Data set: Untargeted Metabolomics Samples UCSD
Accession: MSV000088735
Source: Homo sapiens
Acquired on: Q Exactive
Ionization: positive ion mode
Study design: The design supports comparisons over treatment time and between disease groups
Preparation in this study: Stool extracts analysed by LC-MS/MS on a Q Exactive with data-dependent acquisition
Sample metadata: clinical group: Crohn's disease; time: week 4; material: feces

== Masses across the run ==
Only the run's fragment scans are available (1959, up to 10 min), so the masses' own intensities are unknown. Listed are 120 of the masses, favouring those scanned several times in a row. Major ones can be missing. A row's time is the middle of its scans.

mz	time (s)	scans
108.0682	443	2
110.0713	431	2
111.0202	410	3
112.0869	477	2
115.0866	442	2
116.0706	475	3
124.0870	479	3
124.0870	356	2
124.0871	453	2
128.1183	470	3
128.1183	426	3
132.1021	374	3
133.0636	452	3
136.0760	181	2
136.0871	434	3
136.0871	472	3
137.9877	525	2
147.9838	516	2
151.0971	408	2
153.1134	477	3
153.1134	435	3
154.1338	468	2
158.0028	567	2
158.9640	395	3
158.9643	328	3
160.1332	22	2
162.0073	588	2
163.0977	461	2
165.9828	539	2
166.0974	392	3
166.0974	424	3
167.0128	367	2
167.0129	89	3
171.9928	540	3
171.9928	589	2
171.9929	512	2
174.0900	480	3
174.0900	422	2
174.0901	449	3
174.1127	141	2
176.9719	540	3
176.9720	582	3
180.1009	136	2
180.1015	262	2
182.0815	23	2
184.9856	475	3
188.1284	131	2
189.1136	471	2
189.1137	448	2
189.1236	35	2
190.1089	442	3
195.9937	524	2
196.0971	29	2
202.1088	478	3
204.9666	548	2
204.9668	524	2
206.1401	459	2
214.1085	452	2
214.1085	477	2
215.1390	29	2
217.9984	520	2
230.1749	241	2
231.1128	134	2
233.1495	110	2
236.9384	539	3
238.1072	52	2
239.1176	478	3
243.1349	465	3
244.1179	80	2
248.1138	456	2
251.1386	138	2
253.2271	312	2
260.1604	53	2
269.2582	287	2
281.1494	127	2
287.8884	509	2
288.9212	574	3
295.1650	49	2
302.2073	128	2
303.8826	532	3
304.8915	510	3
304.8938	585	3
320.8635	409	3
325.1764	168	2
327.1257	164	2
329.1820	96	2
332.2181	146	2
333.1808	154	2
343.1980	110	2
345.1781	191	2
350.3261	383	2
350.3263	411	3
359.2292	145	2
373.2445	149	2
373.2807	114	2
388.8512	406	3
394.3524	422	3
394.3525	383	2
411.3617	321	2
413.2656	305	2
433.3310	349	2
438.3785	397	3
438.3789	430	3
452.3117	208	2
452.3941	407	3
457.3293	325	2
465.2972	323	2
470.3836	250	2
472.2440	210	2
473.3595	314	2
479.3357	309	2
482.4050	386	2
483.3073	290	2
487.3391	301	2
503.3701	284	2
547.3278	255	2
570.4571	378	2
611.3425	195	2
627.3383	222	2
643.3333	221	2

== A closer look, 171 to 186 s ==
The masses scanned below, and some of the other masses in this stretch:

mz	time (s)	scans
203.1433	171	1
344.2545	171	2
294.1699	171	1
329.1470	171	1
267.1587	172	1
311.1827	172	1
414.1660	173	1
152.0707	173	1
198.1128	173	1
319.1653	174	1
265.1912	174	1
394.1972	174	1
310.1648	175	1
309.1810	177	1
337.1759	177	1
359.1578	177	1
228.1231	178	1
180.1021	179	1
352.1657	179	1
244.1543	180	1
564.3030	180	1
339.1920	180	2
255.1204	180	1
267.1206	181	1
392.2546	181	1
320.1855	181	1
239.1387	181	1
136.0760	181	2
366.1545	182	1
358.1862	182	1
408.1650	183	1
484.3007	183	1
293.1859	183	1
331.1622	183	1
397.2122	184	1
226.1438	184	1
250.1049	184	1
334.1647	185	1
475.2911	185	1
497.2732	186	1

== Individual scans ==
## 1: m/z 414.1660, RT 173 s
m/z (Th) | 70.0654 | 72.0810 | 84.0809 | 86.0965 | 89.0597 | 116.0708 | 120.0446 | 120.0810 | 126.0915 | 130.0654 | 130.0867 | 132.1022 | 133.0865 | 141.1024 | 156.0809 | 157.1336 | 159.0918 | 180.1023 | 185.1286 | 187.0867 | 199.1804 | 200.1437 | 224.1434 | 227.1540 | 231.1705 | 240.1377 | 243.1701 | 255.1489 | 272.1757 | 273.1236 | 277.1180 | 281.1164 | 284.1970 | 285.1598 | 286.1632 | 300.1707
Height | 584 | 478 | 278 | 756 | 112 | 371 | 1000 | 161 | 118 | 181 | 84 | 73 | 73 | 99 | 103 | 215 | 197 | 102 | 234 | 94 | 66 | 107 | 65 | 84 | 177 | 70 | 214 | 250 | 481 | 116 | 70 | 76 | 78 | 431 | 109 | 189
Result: Ranked ion formulas (unconfirmed): C21H24N3O6+, score 0.74. The first would be C21H23N3O6 as [M+H]+. Assuming C21H24N3O6+: peaks explained: 300.1707 C17H22N3O2+, 285.1598 C17H21N2O2+, 281.1164 C18H17O3+, 277.1180 C14H17N2O4+, 273.1236 C15H17N2O3+, 255.1489 C16H19N2O+, 240.1377 C16H18NO+, 227.1540 C15H19N2+, 224.1434 C16H18N+, 200.1437 C14H18N+, 187.0867 C11H11N2O+, 185.1286 C9H17N2O2+, 180.1023 C10H14NO2+, 159.0918 C10H11N2+, 157.1336 C8H17N2O+, 156.0809 C11H10N+, 141.1024 C7H13N2O+, 132.1022 C6H14NO2+, 130.0867 C6H12NO2+, 130.0654 C9H8N+, 126.0915 C7H12NO+, 120.0810 C8H10N+, 120.0446 C7H6NO+, 116.0708 C5H10NO2+, 86.0965 C5H12N+, 84.0809 C5H10N+, 72.0810 C4H10N+, 70.0654 C4H8N+. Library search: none.

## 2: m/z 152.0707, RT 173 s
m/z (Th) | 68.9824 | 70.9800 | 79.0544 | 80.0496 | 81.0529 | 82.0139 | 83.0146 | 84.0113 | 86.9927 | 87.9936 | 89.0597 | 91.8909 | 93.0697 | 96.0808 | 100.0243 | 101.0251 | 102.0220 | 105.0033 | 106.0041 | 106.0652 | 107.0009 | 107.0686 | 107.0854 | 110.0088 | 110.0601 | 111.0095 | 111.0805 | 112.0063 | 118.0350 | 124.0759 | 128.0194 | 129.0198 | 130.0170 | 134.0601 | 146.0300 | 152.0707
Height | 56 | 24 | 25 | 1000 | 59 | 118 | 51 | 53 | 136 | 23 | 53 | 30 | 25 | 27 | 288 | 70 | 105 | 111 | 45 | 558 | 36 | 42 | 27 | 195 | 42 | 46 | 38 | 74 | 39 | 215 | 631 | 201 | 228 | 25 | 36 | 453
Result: Ion formula C8H10NO2+; adduct and structure open.

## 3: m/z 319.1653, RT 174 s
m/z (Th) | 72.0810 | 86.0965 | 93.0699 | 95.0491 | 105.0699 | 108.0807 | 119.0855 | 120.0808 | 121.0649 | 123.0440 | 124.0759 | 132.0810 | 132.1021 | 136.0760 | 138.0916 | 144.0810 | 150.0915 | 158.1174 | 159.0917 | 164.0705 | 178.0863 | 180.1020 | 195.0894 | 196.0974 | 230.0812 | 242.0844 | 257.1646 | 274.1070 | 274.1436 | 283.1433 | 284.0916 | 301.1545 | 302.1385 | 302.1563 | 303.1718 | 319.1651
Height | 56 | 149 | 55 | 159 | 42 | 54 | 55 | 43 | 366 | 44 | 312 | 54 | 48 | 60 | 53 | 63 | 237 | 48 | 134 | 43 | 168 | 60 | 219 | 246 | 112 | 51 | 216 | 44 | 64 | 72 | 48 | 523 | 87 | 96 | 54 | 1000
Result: Best ion formula, uncertain: C17H23N2O4+. Confidence 0.63.
Annotated peaks:
  72.0810 = C4H10N+
  86.0965 = C5H12N+
  93.0699 = C7H9+
  95.0491 = C6H7O+
  105.0699 = C8H9+
  108.0807 = C7H10N+
  119.0855 = C9H11+
  120.0808 = C8H10N+ (C9H13NO4 lost)
  121.0649 = C8H9O+ (C9H14N2O3 lost)
  123.0440 = C7H7O2+ (C10H16N2O2 lost)
  124.0759 = C7H10NO+ (C10H13NO3 lost)
  132.0810 = C9H10N+ (C8H13NO4 lost)
  132.1021 = C6H14NO2+ (C11H9NO2 lost)
  136.0760 = C8H10NO+ (C9H13NO3 lost)
  138.0916 = C8H12NO+ (C9H11NO3 lost)
  144.0810 = C10H10N+ (C7H13NO4 lost)
  150.0915 = C9H12NO+ (C8H11NO3 lost)
  158.1174 = C8H16NO2+ (C9H7NO2 lost)
  159.0917 = C10H11N2+ (C7H12O4 lost)
  164.0705 = C9H10NO2+ (C8H13NO2 lost)
  178.0863 = C10H12NO2+ (C7H11NO2 lost)
  180.1020 = C10H14NO2+ (C7H9NO2 lost)
  195.0894 = C10H13NO3+•
  196.0974 = C10H14NO3+ (C7H9NO lost)
  230.0812 = C13H12NO3+ (C4H11NO lost)
  257.1646 = C16H21N2O+ (CH2O3 lost)
  274.1070 = C15H16NO4+ (C2H7N lost)
  274.1436 = C16H20NO3+ (CH3NO lost)
  283.1433 = C17H19N2O2+ (2 H2O lost)
  301.1545 = C17H21N2O3+ (H2O lost)
  302.1385 = C17H20NO4+ (NH3 lost)
  319.1651 = precursor

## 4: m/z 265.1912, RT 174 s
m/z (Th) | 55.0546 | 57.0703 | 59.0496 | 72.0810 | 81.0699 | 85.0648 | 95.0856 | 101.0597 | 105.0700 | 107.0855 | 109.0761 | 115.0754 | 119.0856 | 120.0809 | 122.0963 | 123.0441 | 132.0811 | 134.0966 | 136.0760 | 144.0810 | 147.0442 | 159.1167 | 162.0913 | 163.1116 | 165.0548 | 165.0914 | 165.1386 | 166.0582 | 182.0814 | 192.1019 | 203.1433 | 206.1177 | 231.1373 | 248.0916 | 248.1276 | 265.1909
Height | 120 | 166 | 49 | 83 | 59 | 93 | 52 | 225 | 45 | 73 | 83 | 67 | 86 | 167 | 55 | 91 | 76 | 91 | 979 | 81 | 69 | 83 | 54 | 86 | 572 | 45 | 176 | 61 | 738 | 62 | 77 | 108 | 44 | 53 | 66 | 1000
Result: Best ion formula, uncertain: C15H25N2O2+. This scan alone may not settle the call. Confidence 0.83.
Annotated peaks:
  55.0546 = C4H7+
  57.0703 = C4H9+
  59.0496 = C3H7O+
  72.0810 = C4H10N+ (C11H15NO2 lost)
  81.0699 = C6H9+ (C9H16N2O2 lost)
  85.0648 = C5H9O+ (C10H16N2O lost)
  95.0856 = C7H11+ (C8H14N2O2 lost)
  101.0597 = C5H9O2+ (C10H16N2 lost)
  105.0700 = C8H9+ (C7H16N2O2 lost)
  107.0855 = C8H11+ (C7H14N2O2 lost)
  109.0761 = C6H9N2+ (C9H16O2 lost)
  115.0754 = C6H11O2+ (C9H14N2 lost)
  119.0856 = C9H11+ (C6H14N2O2 lost)
  120.0809 = C8H10N+ (C7H15NO2 lost)
  122.0963 = C8H12N+ (C7H13NO2 lost)
  123.0441 = C7H7O2+ (C8H18N2 lost)
  132.0811 = C9H10N+ (C6H15NO2 lost)
  134.0966 = C9H12N+ (C6H13NO2 lost)
  136.0760 = C8H10NO+ (C7H15NO lost)
  144.0810 = C10H10N+
  159.1167 = C12H15+ (C3H10N2O2 lost)
  162.0913 = C10H12NO+ (C5H13NO lost)
  163.1116 = C11H15O+ (C4H10N2O lost)
  165.0914 = C10H13O2+ (C5H12N2 lost)
  165.1386 = C10H17N2+ (C5H8O2 lost)
  192.1019 = C11H14NO2+ (C4H11N lost)
  203.1433 = C14H19O+ (CH6N2O lost)
  206.1177 = C12H16NO2+ (C3H9N lost)
  265.1909 = precursor

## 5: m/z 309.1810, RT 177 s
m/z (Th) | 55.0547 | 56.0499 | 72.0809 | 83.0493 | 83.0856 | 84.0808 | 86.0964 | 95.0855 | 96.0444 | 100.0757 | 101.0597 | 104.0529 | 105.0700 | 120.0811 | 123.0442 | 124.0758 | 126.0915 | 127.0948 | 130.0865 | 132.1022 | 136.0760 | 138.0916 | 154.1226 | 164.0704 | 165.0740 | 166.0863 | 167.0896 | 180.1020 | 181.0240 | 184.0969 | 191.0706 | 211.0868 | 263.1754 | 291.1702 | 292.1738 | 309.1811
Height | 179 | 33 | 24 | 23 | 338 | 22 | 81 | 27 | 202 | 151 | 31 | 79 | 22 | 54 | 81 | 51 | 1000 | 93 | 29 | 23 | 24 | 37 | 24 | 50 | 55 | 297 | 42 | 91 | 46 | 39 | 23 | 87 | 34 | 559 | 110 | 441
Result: Best ion formula, uncertain: C16H25N2O4+. The call may need more than this one scan. Confidence 0.62.
Annotated peaks:
  55.0547 = C4H7+
  83.0856 = C6H11+
  86.0964 = C5H12N+
  96.0444 = C5H6NO+
  100.0757 = C5H10NO+
  120.0811 = C8H10N+ (C8H15NO4 lost)
  123.0442 = C7H7O2+ (C9H18N2O2 lost)
  124.0758 = C7H10NO+ (C9H15NO3 lost)
  126.0915 = C7H12NO+ (C9H13NO3 lost)
  164.0704 = C9H10NO2+ (C7H15NO2 lost)
  166.0863 = C9H12NO2+ (C7H13NO2 lost)
  180.1020 = C10H14NO2+ (C6H11NO2 lost)
  181.0240 = C7H5N2O4+ (C9H20 lost)
  211.0868 = C13H11N2O+
  291.1702 = C16H23N2O3+ (H2O lost)
  309.1811 = precursor

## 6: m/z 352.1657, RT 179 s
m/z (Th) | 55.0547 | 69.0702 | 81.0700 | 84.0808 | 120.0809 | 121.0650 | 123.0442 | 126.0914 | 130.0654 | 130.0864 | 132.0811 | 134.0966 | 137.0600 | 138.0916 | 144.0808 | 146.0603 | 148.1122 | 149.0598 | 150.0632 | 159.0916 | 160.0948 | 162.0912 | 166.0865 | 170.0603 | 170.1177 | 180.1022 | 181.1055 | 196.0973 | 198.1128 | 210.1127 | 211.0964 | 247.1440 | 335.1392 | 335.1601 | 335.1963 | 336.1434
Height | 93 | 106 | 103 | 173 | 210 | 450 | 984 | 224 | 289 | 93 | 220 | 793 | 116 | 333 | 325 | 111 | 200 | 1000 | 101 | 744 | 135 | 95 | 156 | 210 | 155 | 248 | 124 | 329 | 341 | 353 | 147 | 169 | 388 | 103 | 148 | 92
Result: Tentatively Trp-Phe, NC(Cc1c[nH]c2ccccc12)C(=O)NC(Cc1ccccc1)C(=O)O or a related isomer (C20H21N3O3, [M+H]+). This scan alone may not settle the call. Confidence 0.64.
Annotated peaks:
  55.0547 = C4H7+
  69.0702 = C5H9+
  81.0700 = C6H9+
  84.0808 = C5H10N+
  120.0809 = C8H10N+
  121.0650 = C8H9O+
  123.0442 = C7H7O2+
  126.0914 = C7H12NO+
  130.0654 = C9H8N+
  130.0864 = C6H12NO2+
  132.0811 = C9H10N+
  134.0966 = C9H12N+
  137.0600 = C8H9O2+
  138.0916 = C8H12NO+
  144.0808 = C10H10N+
  146.0603 = C9H8NO+
  148.1122 = C10H14N+
  149.0598 = C9H9O2+
  159.0916 = C10H11N2+ (C10H11NO3 lost)
  162.0912 = C10H12NO+ (C10H10N2O2 lost)
  166.0865 = C9H12NO2+ (C11H10N2O lost)
  170.0603 = C11H8NO+ (C9H14N2O2 lost)
  170.1177 = C9H16NO2+ (C11H6N2O lost)
  180.1022 = C10H14NO2+ (C10H8N2O lost)
  196.0973 = C10H14NO3+ (C10H8N2 lost)
  198.1128 = C10H16NO3+ (C10H6N2 lost)
  210.1127 = C11H16NO3+ (C9H6N2 lost)
  247.1440 = C14H19N2O2+ (C6H3NO lost)
  335.1392 = C20H19N2O3+ (NH3 lost)

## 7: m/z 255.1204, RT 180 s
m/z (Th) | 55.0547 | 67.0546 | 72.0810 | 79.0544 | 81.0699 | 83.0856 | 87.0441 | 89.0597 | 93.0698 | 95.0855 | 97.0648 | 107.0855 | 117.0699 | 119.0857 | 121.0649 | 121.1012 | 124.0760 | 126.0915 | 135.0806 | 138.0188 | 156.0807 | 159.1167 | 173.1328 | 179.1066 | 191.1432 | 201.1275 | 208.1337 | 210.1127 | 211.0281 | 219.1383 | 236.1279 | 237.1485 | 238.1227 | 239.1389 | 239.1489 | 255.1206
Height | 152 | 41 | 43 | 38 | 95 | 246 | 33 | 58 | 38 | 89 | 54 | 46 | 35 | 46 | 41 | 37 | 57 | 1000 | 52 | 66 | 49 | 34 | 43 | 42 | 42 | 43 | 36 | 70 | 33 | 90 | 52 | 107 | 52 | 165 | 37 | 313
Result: Low-mass fragments fit 126.0915 C7H12NO+, 124.0760 C7H10NO+, 97.0648 C6H9O+, 95.0855 C7H11+, 89.0597 C4H9O2+, 83.0856 C6H11+, 81.0699 C6H9+, 55.0547 C4H7+. Formula: undetermined. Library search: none.

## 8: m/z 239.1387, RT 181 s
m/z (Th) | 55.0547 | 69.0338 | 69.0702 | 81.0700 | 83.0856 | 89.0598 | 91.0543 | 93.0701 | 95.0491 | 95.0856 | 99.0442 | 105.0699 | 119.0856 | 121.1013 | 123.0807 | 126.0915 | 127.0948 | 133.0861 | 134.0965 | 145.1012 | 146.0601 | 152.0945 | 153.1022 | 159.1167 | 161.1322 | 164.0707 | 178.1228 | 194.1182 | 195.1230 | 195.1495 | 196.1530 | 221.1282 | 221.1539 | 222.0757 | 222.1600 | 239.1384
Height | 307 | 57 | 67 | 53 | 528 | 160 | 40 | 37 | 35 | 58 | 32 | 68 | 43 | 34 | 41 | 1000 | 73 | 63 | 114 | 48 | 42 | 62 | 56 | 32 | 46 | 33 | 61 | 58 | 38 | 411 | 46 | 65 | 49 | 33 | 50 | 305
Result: Ion formula C12H19N2O3+; adduct and structure open. Confidence 0.99.
Annotated peaks:
  55.0547 = C4H7+ (C8H12N2O3 lost)
  69.0338 = C4H5O+ (C8H14N2O2 lost)
  69.0702 = C5H9+ (C7H10N2O3 lost)
  81.0700 = C6H9+ (C6H10N2O3 lost)
  83.0856 = C6H11+ (C6H8N2O3 lost)
  91.0543 = C7H7+ (C5H12N2O3 lost)
  95.0856 = C7H11+ (C5H8N2O3 lost)
  105.0699 = C8H9+ (C4H10N2O3 lost)
  119.0856 = C9H11+ (C3H8N2O3 lost)
  123.0807 = C8H11O+ (C4H8N2O2 lost)
  126.0915 = C7H12NO+ (C5H7NO2 lost)
  134.0965 = C9H12N+ (C3H7NO3 lost)
  145.1012 = C11H13+ (CH6N2O3 lost)
  146.0601 = C9H8NO+
  153.1022 = C8H13N2O+ (C4H6O2 lost)
  178.1228 = C11H16NO+ (CH3NO2 lost)
  194.1182 = C11H16NO2+ (CH3NO lost)
  195.1495 = C11H19N2O+ (CO2 lost)
  221.1282 = C12H17N2O2+ (H2O lost)
  239.1384 = precursor

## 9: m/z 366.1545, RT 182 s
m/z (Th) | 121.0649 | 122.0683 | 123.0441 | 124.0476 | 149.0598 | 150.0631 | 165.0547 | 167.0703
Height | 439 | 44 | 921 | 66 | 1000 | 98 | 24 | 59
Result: C18H24NO7+; most likely C18H20O7 as [M+NH4]+. No structure assigned. Confidence 0.93.
Annotated peaks:
  121.0649 = C8H9O+
  123.0441 = C7H7O2+
  149.0598 = C9H9O2+
  167.0703 = C9H11O3+ (C9H13NO4 lost)

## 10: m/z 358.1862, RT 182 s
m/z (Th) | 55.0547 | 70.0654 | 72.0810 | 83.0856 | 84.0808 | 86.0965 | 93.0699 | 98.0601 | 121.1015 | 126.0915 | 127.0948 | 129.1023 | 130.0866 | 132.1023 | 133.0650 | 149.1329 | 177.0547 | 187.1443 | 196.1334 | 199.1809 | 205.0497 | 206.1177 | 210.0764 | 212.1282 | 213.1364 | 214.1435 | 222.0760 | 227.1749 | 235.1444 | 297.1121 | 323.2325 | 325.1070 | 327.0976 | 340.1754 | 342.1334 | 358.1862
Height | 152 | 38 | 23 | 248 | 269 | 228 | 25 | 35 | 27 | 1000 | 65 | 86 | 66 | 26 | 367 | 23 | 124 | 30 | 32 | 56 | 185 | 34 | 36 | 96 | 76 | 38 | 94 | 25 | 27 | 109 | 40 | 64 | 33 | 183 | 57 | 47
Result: Neutral losses: H2O to 340.1754. Ranked ion formulas (unconfirmed): C17H28NO7+, score 0.89. Assuming C17H28NO7+: fragment formulas: 340.1754 C17H26NO6+, 212.1282 C11H18NO3+, 177.0547 C10H9O3+, 133.0650 C9H9O+, 130.0866 C6H12NO2+, 126.0915 C7H12NO+, 86.0965 C5H12N+, 84.0808 C5H10N+, 83.0856 C6H11+, 55.0547 C4H7+. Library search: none.

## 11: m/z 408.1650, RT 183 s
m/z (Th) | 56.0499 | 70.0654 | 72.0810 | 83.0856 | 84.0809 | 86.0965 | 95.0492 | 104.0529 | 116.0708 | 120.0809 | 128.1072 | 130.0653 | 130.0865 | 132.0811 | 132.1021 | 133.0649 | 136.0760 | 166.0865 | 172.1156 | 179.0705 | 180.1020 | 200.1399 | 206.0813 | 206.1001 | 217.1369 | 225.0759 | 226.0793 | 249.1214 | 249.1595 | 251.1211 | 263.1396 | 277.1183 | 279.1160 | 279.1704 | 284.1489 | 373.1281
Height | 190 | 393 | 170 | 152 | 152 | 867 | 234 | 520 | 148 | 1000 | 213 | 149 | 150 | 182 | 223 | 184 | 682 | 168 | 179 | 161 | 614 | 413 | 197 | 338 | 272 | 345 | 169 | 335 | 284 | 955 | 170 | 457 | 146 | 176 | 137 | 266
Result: Best ion formula, uncertain: C20H26NO8+. Confidence 0.84.
Annotated peaks:
  56.0499 = C3H6N+
  70.0654 = C4H8N+
  72.0810 = C4H10N+
  83.0856 = C6H11+
  84.0809 = C5H10N+
  86.0965 = C5H12N+
  95.0492 = C6H7O+
  116.0708 = C5H10NO2+
  120.0809 = C8H10N+
  128.1072 = C7H14NO+
  130.0653 = C9H8N+
  130.0865 = C6H12NO2+
  132.0811 = C9H10N+
  132.1021 = C6H14NO2+
  133.0649 = C9H9O+
  136.0760 = C8H10NO+
  166.0865 = C9H12NO2+
  179.0705 = C10H11O3+
  180.1020 = C10H14NO2+
  206.0813 = C11H12NO3+
  225.0759 = C11H13O5+ (C9H13NO3 lost)
  284.1489 = C14H22NO5+ (C6H4O3 lost)
  373.1281 = C20H21O7+ (H2O + NH3 lost)

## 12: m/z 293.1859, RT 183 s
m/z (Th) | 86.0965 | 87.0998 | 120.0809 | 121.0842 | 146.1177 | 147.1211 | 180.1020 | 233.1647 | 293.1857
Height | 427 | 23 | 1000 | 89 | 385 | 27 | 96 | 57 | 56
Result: C16H25N2O3+; most likely C16H24N2O3 as [M+H]+. No structure assigned. Confidence 0.99.
Annotated peaks:
  86.0965 = C5H12N+
  120.0809 = C8H10N+ (C8H15NO3 lost)
  146.1177 = C7H16NO2+ (C9H9NO lost)
  180.1020 = C10H14NO2+ (C6H11NO lost)
  233.1647 = C14H21N2O+ (C2H4O2 lost)
  293.1857 = precursor
Possible structures for C16H24N2O3 [M+H]+ (probability):
  COC(=O)C(CC(C)C)NC(=O)C(N)Cc1ccccc1, p=46%
  COC(=O)C(Cc1ccccc1)NC(=O)C(N)CC(C)C, p=7%
  CCC(C)C(NC(=O)C(N)Cc1ccccc1)C(=O)OC (in silico), p=3%
  other, p=44%

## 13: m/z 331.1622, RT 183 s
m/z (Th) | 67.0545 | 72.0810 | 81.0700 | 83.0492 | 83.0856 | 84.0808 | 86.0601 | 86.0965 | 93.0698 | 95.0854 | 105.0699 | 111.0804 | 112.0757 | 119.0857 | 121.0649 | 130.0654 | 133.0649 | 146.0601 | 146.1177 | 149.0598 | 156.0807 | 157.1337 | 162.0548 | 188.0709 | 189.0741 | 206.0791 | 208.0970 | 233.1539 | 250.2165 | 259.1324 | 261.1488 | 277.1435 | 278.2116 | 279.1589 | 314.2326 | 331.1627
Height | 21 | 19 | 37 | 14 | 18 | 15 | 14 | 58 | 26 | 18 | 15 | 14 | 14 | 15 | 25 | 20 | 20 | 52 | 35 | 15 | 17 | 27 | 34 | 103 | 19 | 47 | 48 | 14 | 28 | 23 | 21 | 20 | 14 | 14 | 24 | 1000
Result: Low-mass fragments fit 157.1337 C8H17N2O+, 146.1177 C7H16NO2+, 130.0654 C9H8N+, 121.0649 C8H9O+, 119.0857 C9H11+, 112.0757 C6H10NO+, 111.0804 C7H11O+, 105.0699 C8H9+, 95.0854 C7H11+, 93.0698 C7H9+, 86.0965 C5H12N+, 86.0601 C4H8NO+, 84.0808 C5H10N+, 83.0856 C6H11+, 83.0492 C5H7O+, 81.0700 C6H9+, 72.0810 C4H10N+, 67.0545 C5H7+. Commonly read as 130.0654 (indole methylene), though other structures fit. Formula: undetermined. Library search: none.

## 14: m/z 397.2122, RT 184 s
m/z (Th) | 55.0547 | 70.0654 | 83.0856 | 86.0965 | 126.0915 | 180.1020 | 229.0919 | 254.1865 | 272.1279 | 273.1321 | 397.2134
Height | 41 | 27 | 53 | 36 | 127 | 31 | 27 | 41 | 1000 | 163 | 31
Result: Best ion formula, uncertain: C23H29N2O4+. Confidence 0.67.
Annotated peaks:
  55.0547 = C4H7+
  83.0856 = C6H11+
  126.0915 = C7H12NO+
  272.1279 = C16H18NO3+ (C7H11NO lost)
  397.2134 = precursor

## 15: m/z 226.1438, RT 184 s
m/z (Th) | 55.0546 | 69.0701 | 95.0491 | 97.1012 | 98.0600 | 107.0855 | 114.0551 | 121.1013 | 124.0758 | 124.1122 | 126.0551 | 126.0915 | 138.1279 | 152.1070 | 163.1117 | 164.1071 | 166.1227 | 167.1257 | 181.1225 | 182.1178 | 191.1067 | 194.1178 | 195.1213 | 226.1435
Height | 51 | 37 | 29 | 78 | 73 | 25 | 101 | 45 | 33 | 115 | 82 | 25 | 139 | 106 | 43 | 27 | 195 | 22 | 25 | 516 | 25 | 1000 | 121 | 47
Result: Ion formula C12H20NO3+; adduct and structure open. Confidence 1.00.
Annotated peaks:
  55.0546 = C4H7+ (C8H13NO3 lost)
  97.1012 = C7H13+ (C5H7NO3 lost)
  98.0600 = C5H8NO+ (C7H12O2 lost)
  114.0551 = C5H8NO2+ (C7H12O lost)
  121.1013 = C9H13+ (C3H7NO3 lost)
  124.1122 = C8H14N+ (C4H6O3 lost)
  126.0551 = C6H8NO2+ (C6H12O lost)
  138.1279 = C9H16N+ (C3H4O3 lost)
  152.1070 = C9H14NO+ (C3H6O2 lost)
  163.1117 = C11H15O+ (CH5NO2 lost)
  166.1227 = C10H16NO+ (C2H4O2 lost)
  182.1178 = C10H16NO2+ (C2H4O lost)
  194.1178 = C11H16NO2+ (CH4O lost)
  226.1435 = precursor

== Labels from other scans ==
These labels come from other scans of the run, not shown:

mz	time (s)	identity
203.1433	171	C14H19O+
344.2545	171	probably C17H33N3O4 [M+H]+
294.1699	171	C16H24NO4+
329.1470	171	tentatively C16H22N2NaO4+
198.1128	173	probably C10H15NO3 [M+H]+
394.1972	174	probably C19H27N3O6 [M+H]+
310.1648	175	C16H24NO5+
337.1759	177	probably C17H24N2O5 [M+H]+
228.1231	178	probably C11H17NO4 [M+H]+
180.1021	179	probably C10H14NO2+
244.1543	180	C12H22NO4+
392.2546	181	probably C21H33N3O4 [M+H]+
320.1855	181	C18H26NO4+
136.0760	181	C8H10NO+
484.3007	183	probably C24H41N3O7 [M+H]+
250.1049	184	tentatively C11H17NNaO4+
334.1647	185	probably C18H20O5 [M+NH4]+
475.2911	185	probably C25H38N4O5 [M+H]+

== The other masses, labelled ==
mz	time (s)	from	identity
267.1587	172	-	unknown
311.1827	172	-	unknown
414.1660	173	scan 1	unknown
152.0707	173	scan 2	probably C8H10NO2+
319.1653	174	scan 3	tentatively C17H23N2O4+
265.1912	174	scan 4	tentatively C15H25N2O2+
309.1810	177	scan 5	tentatively C16H25N2O4+
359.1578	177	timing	probably [M+Na]+ of the molecule that gives 337.1759 (C17H24N2O5)
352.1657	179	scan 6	tentatively Trp-Phe or an isomer, C20H21N3O3 [M+H]+
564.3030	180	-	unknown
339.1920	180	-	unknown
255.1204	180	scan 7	unknown
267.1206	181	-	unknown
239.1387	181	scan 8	C12H19N2O3+
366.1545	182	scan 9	probably C18H20O7 [M+NH4]+
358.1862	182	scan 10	unknown
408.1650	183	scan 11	tentatively C20H26NO8+
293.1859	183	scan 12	probably C16H24N2O3 [M+H]+
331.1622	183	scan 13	unknown
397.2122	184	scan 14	tentatively C23H29N2O4+
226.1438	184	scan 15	C12H20NO3+
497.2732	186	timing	probably [M+Na]+ of the molecule that gives 475.2911 (C25H38N4O5)

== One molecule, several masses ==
- At 177 s, 2 masses probably come from one molecule, C17H24N2O5: 337.1759 [M+H]+ and 359.1578 [M+Na]+.
- At 185 s, 2 masses probably come from one molecule, C25H38N4O5: 475.2911 [M+H]+ and 497.2732 [M+Na]+.